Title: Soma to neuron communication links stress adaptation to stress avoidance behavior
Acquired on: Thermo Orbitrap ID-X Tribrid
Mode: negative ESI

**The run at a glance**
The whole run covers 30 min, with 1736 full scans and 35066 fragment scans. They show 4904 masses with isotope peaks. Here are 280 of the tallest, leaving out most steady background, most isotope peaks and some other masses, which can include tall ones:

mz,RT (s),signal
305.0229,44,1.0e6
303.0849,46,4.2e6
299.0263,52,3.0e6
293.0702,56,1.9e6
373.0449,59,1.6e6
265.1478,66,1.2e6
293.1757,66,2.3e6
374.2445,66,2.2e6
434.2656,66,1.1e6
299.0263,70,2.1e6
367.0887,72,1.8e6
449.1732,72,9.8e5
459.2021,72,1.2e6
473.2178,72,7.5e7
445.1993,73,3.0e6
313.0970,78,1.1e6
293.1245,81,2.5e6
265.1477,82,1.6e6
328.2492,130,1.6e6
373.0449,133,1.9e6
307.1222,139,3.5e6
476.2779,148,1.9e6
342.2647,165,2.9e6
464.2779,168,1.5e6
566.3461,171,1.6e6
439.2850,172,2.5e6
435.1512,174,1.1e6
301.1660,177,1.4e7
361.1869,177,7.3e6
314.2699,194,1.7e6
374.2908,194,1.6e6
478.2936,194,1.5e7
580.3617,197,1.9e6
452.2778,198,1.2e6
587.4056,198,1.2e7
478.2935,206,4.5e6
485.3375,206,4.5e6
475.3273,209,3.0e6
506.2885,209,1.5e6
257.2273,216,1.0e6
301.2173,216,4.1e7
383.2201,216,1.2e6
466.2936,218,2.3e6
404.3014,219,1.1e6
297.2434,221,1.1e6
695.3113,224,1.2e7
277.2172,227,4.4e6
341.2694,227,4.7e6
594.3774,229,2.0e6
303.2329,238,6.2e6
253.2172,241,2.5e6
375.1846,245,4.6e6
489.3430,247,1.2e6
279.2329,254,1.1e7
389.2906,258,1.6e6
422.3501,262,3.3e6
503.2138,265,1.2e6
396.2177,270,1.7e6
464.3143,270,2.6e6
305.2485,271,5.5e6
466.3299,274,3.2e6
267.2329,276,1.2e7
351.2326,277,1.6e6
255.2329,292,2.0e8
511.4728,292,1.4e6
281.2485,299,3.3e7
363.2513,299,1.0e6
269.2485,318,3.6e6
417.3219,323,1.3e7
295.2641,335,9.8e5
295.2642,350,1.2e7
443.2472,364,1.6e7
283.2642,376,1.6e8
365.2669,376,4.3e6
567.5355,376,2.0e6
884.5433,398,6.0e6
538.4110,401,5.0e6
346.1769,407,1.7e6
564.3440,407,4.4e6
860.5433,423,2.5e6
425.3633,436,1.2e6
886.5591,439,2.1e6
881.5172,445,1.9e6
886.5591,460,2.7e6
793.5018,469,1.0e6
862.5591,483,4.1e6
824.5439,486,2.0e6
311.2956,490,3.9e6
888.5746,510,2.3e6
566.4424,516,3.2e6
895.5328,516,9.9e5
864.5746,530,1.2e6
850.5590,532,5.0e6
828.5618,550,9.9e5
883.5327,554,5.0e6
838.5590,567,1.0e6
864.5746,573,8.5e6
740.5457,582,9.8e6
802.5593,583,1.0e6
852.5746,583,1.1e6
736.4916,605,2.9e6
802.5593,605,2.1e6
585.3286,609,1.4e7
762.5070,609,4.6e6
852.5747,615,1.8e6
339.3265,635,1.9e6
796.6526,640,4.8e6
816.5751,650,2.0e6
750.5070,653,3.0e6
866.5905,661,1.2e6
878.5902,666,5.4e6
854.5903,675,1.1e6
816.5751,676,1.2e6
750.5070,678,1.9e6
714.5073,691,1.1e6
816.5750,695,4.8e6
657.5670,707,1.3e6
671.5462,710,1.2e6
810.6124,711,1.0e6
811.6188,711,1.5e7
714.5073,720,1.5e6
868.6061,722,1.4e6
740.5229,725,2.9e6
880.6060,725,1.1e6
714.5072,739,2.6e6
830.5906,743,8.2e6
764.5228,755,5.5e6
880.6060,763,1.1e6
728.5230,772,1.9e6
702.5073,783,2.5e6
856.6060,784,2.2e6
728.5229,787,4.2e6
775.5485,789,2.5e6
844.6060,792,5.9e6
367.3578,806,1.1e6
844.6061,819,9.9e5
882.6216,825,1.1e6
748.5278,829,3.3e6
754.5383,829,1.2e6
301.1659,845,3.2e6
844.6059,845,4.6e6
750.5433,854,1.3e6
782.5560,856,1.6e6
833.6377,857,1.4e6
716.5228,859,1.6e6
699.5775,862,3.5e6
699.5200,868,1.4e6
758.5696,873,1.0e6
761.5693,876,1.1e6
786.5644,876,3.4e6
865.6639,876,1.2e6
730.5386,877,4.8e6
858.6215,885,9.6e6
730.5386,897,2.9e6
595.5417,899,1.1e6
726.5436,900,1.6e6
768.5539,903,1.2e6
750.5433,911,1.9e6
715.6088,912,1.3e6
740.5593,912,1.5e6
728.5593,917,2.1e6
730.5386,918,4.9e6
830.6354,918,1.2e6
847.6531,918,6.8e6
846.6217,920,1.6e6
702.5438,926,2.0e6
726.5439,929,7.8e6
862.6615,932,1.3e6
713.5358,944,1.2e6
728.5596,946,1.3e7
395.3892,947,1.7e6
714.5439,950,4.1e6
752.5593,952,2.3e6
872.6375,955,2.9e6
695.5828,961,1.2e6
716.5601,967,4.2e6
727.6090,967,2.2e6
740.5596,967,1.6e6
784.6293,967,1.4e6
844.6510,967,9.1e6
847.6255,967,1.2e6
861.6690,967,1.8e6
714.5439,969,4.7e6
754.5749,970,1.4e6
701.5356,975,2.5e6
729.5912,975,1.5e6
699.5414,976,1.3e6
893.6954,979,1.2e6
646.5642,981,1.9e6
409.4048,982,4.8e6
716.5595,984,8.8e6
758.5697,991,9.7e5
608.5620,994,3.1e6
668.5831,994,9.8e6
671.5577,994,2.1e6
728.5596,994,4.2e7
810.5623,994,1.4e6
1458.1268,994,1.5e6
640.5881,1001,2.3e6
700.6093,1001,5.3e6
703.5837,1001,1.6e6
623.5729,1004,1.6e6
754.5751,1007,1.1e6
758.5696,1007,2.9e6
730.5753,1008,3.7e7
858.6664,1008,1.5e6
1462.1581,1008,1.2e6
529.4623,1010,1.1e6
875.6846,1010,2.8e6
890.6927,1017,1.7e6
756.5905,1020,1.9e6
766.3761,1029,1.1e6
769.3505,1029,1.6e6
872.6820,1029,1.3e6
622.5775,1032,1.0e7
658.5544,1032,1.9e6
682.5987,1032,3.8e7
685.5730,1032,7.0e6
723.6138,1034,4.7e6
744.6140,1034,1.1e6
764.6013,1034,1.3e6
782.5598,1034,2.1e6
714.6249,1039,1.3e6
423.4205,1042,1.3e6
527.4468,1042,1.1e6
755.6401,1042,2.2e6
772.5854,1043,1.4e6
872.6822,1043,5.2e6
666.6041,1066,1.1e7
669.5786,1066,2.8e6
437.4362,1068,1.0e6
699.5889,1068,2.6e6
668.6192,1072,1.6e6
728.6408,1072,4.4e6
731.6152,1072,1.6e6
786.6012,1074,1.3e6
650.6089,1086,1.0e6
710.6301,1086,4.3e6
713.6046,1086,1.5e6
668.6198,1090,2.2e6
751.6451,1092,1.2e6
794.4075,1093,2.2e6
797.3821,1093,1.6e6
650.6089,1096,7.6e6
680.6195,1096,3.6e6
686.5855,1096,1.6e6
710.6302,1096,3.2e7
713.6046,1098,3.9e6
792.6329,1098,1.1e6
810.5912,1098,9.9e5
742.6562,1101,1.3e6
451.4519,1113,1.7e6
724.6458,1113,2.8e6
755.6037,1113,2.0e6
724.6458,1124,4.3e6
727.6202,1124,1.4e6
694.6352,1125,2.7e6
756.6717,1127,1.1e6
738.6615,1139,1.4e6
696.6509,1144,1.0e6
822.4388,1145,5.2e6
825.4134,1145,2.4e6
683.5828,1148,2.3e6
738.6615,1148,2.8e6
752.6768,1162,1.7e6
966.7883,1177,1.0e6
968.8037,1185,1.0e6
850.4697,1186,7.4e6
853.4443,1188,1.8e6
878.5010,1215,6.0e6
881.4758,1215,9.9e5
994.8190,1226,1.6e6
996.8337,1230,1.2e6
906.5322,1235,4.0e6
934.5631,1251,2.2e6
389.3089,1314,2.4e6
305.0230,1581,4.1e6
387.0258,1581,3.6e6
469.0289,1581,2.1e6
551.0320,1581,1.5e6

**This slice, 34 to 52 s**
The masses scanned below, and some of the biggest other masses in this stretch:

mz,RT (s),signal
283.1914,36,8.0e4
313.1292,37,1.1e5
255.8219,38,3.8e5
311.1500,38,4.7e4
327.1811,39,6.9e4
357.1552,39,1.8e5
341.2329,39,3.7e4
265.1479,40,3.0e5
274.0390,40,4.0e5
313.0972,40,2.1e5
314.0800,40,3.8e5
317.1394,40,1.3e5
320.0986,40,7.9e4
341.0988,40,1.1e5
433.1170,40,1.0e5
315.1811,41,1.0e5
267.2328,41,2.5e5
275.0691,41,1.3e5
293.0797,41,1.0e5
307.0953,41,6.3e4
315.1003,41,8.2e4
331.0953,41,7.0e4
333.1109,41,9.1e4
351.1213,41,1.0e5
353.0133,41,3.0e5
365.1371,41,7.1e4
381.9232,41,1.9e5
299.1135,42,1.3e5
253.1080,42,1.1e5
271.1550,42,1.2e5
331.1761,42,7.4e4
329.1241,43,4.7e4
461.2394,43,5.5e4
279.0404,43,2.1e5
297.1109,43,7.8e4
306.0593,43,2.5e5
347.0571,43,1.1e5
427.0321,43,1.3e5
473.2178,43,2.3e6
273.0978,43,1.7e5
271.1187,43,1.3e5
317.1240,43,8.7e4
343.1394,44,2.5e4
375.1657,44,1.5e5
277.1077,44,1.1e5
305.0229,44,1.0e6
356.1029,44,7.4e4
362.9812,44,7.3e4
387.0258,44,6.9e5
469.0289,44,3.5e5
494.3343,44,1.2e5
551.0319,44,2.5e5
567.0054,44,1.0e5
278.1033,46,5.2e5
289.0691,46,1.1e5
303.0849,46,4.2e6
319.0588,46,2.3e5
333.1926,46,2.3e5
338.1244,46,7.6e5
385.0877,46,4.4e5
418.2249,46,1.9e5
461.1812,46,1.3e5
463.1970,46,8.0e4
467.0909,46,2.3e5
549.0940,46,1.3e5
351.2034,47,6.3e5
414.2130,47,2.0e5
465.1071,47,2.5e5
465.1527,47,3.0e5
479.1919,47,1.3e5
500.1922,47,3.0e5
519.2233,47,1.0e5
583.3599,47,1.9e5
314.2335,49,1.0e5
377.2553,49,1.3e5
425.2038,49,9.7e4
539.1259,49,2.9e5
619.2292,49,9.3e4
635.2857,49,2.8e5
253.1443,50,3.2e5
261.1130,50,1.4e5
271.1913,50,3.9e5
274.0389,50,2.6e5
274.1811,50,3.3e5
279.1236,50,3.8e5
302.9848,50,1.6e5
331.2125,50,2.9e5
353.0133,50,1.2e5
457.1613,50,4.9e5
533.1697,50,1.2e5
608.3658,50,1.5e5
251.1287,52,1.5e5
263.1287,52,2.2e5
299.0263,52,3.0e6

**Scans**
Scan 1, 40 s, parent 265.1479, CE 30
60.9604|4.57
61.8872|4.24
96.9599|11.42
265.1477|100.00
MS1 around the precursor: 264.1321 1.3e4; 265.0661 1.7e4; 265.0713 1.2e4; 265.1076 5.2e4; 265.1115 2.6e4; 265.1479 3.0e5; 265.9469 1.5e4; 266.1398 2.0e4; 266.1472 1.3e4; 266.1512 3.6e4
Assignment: Ion formula probably C12H25O4S-. Class: Organic sulfuric acids and derivatives.
Ranked candidates for C12H26O4S [M-H]-:
- Dodecyl sulfate, CCCCCCCCCCCCOS(=O)(=O)O (26%)
- something else (74%)
Peaks:
- 265.1477 C12H25O4S- (precursor)
- 96.9599 HO4S- loss of C12H24

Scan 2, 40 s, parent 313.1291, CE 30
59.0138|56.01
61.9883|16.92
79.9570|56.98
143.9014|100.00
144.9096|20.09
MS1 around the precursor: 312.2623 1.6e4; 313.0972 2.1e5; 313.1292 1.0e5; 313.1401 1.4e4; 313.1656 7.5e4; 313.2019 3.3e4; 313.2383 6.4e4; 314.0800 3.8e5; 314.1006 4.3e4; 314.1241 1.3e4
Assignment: Ion formula probably C15H21O7-. This scan alone may not settle the call. Some main peaks are unassigned, so the spectrum may be mixed. The spectrum may be mixed.

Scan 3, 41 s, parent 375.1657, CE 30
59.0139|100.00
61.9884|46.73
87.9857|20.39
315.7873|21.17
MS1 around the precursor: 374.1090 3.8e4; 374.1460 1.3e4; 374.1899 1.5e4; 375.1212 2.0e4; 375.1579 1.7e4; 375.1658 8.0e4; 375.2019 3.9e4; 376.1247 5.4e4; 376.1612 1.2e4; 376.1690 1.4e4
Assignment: Ion formula probably C17H27O9-. The spectrum may be mixed.
Peaks:
- 59.0139 C2H3O2-

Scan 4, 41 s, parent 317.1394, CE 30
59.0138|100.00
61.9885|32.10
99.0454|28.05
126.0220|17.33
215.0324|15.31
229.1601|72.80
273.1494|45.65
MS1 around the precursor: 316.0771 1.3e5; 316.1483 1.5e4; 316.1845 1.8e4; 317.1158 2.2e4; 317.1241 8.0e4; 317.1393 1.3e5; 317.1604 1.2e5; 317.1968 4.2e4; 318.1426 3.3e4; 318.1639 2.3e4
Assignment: Ion formula probably C18H21O5-. The spectrum may be mixed.
Peaks:
- 273.1494 C17H21O3- loss of CO2
- 229.1601 C16H21O- loss of C2O4
- 99.0454 C5H7O2-
- 59.0138 C2H3O2-

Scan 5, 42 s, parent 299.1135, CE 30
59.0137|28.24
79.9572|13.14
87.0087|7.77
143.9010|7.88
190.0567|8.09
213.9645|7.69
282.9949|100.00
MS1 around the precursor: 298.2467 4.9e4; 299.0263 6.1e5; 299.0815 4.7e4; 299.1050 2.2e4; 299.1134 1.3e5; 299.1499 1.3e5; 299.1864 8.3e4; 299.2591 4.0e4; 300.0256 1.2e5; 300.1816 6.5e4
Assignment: Composition C14H19O7-; not identified further. This ion alone may not settle the call. The spectrum may be mixed.

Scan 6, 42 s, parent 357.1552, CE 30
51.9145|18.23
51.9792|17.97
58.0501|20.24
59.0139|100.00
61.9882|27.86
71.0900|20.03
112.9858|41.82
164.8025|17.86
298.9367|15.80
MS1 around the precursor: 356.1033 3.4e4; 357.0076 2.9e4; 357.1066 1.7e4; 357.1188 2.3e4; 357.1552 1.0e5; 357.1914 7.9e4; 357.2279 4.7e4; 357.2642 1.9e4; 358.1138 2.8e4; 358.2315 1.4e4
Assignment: Composition C17H25O8-; not identified further. This scan alone may not settle the call. Some main peaks are unassigned, so the spectrum may be mixed. The spectrum may be mixed.

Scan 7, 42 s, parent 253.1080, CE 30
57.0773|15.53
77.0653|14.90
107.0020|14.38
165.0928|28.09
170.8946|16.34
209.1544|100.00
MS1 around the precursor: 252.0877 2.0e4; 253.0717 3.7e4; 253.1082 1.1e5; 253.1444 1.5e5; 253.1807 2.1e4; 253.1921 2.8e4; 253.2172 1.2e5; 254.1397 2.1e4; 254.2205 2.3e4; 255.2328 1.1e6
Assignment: Ion formula probably C13H17O5-. This ion alone may not settle the call. The spectrum may be mixed.

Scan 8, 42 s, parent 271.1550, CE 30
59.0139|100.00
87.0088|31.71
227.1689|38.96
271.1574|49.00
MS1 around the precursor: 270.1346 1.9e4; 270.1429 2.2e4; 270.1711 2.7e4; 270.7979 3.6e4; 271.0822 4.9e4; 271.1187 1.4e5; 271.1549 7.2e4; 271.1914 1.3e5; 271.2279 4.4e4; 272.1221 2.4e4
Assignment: C14H23O5-; most likely C14H24O5 as [M-H]-. No structure assigned. The spectrum may be mixed.
Peaks:
- 271.1574 C14H23O5- (precursor)
- 87.0088 C3H3O3- loss of C11H20O2
- 59.0139 C2H3O2-

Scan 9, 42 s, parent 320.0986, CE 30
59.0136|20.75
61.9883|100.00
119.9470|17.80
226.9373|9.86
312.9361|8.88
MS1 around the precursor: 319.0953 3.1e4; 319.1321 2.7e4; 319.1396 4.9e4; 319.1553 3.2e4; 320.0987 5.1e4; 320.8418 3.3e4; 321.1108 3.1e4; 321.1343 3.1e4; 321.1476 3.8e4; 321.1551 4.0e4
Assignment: Ranked ion formulas (unconfirmed): C12H18NO9- 0.70. The spectrum may be mixed.

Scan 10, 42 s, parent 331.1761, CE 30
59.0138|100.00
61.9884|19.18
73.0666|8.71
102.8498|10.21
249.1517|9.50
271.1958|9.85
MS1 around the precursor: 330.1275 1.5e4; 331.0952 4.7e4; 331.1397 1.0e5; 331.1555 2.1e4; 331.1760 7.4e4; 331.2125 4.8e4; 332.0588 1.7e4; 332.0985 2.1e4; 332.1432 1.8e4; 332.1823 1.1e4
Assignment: Ion formula probably C16H27O7-. The spectrum may be mixed.
Peaks:
- 73.0666 C4H9O-
- 59.0138 C2H3O2-

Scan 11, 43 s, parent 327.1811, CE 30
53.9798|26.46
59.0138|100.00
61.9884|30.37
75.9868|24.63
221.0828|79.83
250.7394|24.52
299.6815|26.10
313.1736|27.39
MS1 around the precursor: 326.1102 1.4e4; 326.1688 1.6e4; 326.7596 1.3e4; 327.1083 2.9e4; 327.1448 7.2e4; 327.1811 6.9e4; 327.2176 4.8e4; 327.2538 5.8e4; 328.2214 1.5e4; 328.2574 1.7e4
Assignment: Ion formula probably C17H27O6-. Some main peaks are unassigned, so the spectrum may be mixed. The spectrum may be mixed.

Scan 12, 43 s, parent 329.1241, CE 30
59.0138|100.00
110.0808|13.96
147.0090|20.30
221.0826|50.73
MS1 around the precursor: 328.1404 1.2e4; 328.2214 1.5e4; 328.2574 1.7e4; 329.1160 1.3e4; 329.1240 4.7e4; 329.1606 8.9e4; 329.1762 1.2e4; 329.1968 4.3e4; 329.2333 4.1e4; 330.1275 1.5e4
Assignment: Ion formula probably C15H21O8-. The spectrum may be mixed.
Peaks:
- 221.0826 C12H13O4- loss of C3H8O4
- 59.0138 C2H3O2-

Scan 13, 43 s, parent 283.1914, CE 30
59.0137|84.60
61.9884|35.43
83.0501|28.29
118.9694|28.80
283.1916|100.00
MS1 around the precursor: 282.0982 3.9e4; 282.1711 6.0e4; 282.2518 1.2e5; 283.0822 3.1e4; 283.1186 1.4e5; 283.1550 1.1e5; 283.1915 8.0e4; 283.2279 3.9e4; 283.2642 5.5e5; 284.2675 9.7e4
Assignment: Ion formula probably C16H27O4-. The spectrum may be mixed.
Peaks:
- 283.1916 C16H27O4- (precursor)
- 83.0501 C5H7O-
- 59.0137 C2H3O2-

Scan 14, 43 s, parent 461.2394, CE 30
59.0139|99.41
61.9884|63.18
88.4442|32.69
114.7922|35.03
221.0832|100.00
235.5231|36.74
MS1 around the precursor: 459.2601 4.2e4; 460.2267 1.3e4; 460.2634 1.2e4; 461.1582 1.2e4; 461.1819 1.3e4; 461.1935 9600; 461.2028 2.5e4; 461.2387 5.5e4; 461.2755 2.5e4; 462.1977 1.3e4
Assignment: Ion formula probably C22H37O10-. This scan alone may not settle the call. The spectrum may be mixed.

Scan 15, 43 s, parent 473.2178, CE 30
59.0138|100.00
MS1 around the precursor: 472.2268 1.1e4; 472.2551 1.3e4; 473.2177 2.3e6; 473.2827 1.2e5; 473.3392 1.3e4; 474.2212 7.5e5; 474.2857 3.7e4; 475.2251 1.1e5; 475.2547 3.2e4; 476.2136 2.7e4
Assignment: Ion formula probably C26H33O8-. This scan alone may not settle the call.
Peaks:
- 59.0138 C2H3O2-

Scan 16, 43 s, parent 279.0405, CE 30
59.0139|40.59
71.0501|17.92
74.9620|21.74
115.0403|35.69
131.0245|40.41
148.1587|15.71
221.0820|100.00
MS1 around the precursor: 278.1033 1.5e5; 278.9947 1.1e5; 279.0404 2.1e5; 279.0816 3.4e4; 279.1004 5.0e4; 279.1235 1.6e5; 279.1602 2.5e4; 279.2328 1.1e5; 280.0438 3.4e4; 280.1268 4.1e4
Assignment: No confident match or formula. The spectrum may be mixed.

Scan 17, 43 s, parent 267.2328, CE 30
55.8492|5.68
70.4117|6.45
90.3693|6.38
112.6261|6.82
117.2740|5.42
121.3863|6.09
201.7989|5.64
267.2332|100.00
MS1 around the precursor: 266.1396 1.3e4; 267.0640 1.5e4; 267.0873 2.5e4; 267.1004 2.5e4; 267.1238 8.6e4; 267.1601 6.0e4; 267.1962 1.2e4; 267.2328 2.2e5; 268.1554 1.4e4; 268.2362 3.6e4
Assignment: Ion formula probably C17H31O2-. This scan alone may not settle the call. The spectrum may be mixed.

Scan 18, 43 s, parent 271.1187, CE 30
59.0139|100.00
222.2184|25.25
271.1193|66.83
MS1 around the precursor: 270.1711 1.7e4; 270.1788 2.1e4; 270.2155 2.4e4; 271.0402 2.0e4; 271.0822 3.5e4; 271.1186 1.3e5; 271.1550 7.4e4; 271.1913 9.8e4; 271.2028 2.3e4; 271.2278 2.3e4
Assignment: Composition C13H19O6-; not identified further. This scan alone may not settle the call. The spectrum may be mixed.
Peaks:
- 271.1193 C13H19O6- (precursor)
- 59.0139 C2H3O2-

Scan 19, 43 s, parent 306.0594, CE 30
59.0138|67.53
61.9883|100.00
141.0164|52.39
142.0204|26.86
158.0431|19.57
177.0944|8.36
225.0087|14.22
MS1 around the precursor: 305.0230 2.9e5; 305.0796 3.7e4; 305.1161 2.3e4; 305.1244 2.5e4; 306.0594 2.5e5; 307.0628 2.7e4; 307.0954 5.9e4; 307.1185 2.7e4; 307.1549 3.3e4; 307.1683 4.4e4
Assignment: Ranked ion formulas (unconfirmed): C12H11F3NO5- 0.41.

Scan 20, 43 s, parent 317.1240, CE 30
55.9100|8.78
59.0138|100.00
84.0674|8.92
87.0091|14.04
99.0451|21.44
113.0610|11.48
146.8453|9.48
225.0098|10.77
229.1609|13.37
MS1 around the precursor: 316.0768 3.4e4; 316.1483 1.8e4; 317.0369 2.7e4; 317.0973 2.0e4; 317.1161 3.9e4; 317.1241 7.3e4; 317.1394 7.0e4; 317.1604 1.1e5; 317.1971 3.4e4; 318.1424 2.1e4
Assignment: Ion formula probably C14H21O8-. The spectrum may be mixed.
Peaks:
- 113.0610 C6H9O2-
- 99.0451 C5H7O2-
- 87.0091 C3H3O3-
- 59.0138 C2H3O2-

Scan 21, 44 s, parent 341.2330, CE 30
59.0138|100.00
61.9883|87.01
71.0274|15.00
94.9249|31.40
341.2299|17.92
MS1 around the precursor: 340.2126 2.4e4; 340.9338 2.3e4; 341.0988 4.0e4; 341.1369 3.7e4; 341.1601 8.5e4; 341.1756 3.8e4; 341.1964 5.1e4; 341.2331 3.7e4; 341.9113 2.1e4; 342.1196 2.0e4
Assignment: Composition C19H33O5-; not identified further. This scan alone may not settle the call. Some main peaks are unassigned, so the spectrum may be mixed. The spectrum may be mixed.

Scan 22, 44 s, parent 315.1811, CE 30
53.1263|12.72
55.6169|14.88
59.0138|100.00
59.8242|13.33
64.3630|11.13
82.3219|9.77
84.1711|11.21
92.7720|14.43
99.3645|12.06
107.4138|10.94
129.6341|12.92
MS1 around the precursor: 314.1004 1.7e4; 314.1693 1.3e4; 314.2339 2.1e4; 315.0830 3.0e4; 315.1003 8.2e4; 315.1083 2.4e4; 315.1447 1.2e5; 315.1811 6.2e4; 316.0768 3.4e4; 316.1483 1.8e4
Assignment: Composition C16H27O6-; not identified further. This scan alone may not settle the call. Some main peaks are unassigned, so the spectrum may be mixed. The spectrum may be mixed.

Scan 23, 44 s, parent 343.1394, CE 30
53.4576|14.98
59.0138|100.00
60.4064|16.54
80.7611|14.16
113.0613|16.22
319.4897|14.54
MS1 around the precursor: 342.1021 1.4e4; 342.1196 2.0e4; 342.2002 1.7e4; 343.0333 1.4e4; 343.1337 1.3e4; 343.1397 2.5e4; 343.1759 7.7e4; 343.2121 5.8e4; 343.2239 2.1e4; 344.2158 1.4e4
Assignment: Composition C16H23O8-; not identified further. The spectrum may be mixed.
Peaks:
- 113.0613 C6H9O2-
- 59.0138 C2H3O2-

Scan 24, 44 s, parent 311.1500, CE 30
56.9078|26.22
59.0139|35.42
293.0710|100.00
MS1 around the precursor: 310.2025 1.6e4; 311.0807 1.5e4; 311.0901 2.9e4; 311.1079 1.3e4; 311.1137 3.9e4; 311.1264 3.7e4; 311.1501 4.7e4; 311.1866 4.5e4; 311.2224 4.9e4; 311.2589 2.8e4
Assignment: Ion formula probably C16H23O6-. This ion alone may not settle the call. The spectrum may be mixed.

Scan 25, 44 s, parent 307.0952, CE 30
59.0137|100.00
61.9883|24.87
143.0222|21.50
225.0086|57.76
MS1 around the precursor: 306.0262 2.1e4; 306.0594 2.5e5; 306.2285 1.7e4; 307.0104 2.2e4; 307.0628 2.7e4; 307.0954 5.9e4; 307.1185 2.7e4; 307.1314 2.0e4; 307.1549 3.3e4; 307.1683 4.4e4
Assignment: Composition C13H20ClO6-; not identified further. This ion alone may not settle the call. Some main peaks are unassigned, so the spectrum may be mixed. The spectrum may be mixed.

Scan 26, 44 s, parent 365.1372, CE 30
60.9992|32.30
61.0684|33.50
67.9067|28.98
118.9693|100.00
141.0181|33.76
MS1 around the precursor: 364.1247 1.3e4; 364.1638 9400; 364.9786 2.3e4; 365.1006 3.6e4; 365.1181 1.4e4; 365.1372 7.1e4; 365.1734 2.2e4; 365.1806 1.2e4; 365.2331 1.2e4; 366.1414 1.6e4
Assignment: Ion formula probably C16H26ClO7-. This ion alone may not settle the call. Some main peaks are unassigned, so the spectrum may be mixed. The spectrum may be mixed.

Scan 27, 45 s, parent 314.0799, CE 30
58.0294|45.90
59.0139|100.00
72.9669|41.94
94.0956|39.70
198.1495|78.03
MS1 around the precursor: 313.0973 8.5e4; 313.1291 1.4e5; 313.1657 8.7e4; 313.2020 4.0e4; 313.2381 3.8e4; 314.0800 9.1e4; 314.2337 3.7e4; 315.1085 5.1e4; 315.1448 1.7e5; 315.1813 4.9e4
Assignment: Ion formula probably C14H17ClNO5-. This ion alone may not settle the call.

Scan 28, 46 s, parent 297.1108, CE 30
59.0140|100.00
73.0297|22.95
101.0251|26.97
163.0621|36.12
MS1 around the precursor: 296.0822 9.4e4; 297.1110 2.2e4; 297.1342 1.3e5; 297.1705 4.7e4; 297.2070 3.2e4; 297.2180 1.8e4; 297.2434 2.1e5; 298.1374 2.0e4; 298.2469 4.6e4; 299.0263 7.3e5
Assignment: Ion formula probably C16H18NaO4-. This ion alone may not settle the call. The spectrum may be mixed.
Peaks:
- 101.0251 C4H5O3- loss of C12H13NaO
- 73.0297 C3H5O2-
- 59.0140 C2H3O2-

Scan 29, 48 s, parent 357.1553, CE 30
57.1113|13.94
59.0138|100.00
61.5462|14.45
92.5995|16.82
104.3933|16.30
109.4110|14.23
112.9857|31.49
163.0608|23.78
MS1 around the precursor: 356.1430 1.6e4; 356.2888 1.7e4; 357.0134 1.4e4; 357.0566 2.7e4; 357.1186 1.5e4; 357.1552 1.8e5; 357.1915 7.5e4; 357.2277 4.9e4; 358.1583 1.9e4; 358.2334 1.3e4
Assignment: Composition C17H25O8-; not identified further. This scan alone may not settle the call. The spectrum may be mixed.
Peaks:
- 163.0608 C6H11O5- loss of C11H14O3
- 59.0138 C2H3O2-

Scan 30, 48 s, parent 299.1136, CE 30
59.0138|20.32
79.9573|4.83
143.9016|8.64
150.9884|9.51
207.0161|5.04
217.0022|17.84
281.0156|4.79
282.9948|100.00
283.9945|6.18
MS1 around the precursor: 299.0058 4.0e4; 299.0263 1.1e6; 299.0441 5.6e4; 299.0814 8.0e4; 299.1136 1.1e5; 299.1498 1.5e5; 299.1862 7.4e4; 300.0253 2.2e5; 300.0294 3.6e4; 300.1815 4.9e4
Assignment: Ion formula probably C14H19O7-. This ion alone may not settle the call. The spectrum may be mixed.

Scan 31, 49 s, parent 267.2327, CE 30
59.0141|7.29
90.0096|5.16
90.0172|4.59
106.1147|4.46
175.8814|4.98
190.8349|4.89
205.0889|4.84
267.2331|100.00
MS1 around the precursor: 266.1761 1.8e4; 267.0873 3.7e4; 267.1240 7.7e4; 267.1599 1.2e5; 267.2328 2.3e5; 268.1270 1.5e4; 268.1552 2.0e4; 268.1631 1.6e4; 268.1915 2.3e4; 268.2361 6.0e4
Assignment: Ion formula probably C17H31O2-. This scan alone may not settle the call. The spectrum may be mixed.

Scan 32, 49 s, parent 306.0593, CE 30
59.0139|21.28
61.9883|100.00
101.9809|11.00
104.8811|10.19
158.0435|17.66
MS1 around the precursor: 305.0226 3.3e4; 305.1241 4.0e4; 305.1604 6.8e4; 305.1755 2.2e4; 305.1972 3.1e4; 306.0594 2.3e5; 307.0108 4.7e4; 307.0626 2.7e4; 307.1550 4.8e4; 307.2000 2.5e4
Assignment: Ranked ion formulas (unconfirmed): C7H17NO10P- 0.45; C15H13FNO3S- 0.10.

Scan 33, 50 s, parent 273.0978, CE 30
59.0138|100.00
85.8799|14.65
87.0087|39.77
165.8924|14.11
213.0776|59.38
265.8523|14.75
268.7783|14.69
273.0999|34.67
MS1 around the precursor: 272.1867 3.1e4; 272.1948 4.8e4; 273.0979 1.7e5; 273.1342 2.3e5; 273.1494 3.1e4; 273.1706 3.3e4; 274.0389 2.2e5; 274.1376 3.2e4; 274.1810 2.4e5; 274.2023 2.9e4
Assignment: Composition C12H17O7-; not identified further.
Peaks:
- 273.0999 C12H17O7- (precursor)
- 213.0776 C10H13O5- loss of C2H4O2
- 87.0087 C3H3O3- loss of C9H14O4
- 59.0138 C2H3O2-

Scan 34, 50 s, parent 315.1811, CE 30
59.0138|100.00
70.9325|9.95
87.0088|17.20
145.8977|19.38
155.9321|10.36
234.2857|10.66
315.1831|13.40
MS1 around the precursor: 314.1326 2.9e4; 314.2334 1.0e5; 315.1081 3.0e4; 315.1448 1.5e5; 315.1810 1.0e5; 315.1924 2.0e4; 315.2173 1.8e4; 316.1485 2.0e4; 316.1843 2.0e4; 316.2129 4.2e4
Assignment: Composition C16H27O6-; not identified further.
Peaks:
- 315.1831 C16H27O6- (precursor)
- 87.0088 C3H3O3-
- 59.0138 C2H3O2-

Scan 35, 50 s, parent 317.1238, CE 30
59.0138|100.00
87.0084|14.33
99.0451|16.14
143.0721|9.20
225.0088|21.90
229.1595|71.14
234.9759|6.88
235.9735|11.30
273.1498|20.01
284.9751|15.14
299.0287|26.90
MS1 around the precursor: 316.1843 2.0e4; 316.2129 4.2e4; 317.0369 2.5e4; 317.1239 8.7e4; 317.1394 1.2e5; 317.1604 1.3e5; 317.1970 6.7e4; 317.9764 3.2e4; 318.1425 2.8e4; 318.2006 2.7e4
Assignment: Composition C14H21O8-; not identified further. This scan alone may not settle the call. Some main peaks are unassigned, so the spectrum may be mixed. The spectrum may be mixed.

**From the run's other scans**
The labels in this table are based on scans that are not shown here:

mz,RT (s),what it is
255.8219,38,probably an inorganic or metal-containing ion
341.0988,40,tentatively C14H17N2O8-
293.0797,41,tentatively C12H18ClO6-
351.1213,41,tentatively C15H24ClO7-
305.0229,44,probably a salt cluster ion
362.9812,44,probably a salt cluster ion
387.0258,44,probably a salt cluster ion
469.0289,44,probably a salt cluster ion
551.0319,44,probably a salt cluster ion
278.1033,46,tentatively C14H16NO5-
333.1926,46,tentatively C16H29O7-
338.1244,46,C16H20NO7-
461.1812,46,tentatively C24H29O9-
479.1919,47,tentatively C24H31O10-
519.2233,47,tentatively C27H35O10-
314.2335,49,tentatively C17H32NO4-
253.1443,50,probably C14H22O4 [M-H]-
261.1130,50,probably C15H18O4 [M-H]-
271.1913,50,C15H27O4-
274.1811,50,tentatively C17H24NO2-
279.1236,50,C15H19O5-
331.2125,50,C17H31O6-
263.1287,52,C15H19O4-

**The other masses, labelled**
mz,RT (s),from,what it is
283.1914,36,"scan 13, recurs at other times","tentatively C16H27O4- (the spectrum may be mixed) (perhaps background, or a peak's tail)"
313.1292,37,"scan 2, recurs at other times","tentatively C15H21O7- (the spectrum may be mixed) (perhaps background, or a peak's tail)"
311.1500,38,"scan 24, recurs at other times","tentatively C16H23O6- (the spectrum may be mixed) (perhaps background, or a peak's tail)"
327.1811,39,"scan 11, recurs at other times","tentatively C17H27O6- (the spectrum may be mixed) (perhaps background, or a peak's tail)"
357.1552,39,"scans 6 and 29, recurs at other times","probably C17H25O8- (the spectrum may be mixed) (perhaps background, or a peak's tail)"
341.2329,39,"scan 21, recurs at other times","probably C19H33O5- (the spectrum may be mixed) (perhaps background, or a peak's tail)"
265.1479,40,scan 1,tentatively C12H25O4S-
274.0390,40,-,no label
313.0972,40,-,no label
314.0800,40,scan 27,tentatively C14H17ClNO5-
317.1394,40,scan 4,tentatively C18H21O5- (the spectrum may be mixed)
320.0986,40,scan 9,no label
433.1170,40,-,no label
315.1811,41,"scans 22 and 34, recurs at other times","probably C16H27O6- (the spectrum may be mixed) (perhaps background, or a peak's tail)"
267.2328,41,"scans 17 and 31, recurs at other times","tentatively C17H31O2- (the spectrum may be mixed) (perhaps background, or a peak's tail)"
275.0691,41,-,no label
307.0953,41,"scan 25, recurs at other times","probably C13H20ClO6- (the spectrum may be mixed) (perhaps background, or a peak's tail)"
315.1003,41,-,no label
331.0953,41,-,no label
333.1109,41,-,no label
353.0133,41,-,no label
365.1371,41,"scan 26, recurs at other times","tentatively C16H26ClO7- (the spectrum may be mixed) (perhaps background, or a peak's tail)"
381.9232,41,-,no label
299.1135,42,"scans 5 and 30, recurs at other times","probably C14H19O7- (the spectrum may be mixed) (perhaps background, or a peak's tail)"
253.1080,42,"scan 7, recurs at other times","tentatively C13H17O5- (the spectrum may be mixed) (perhaps background, or a peak's tail)"
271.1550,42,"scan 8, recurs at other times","probably C14H24O5 [M-H]- (the spectrum may be mixed) (perhaps background, or a peak's tail)"
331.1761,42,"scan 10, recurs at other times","tentatively C16H27O7- (the spectrum may be mixed) (perhaps background, or a peak's tail)"
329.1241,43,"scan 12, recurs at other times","tentatively C15H21O8- (the spectrum may be mixed) (perhaps background, or a peak's tail)"
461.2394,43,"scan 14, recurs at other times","tentatively C22H37O10- (the spectrum may be mixed) (perhaps background, or a peak's tail)"
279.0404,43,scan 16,no label
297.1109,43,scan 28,tentatively C16H18NaO4- (the spectrum may be mixed)
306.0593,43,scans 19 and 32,no label
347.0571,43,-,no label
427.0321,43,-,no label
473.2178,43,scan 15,tentatively C26H33O8-
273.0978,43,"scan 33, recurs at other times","C12H17O7- (perhaps background, or a peak's tail)"
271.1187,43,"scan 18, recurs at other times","probably C13H19O6- (the spectrum may be mixed) (perhaps background, or a peak's tail)"
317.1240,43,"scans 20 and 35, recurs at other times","tentatively C14H21O8- (the spectrum may be mixed) (perhaps background, or a peak's tail)"
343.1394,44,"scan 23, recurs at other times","C16H23O8- (the spectrum may be mixed) (perhaps background, or a peak's tail)"
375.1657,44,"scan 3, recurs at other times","tentatively C17H27O9- (the spectrum may be mixed) (perhaps background, or a peak's tail)"
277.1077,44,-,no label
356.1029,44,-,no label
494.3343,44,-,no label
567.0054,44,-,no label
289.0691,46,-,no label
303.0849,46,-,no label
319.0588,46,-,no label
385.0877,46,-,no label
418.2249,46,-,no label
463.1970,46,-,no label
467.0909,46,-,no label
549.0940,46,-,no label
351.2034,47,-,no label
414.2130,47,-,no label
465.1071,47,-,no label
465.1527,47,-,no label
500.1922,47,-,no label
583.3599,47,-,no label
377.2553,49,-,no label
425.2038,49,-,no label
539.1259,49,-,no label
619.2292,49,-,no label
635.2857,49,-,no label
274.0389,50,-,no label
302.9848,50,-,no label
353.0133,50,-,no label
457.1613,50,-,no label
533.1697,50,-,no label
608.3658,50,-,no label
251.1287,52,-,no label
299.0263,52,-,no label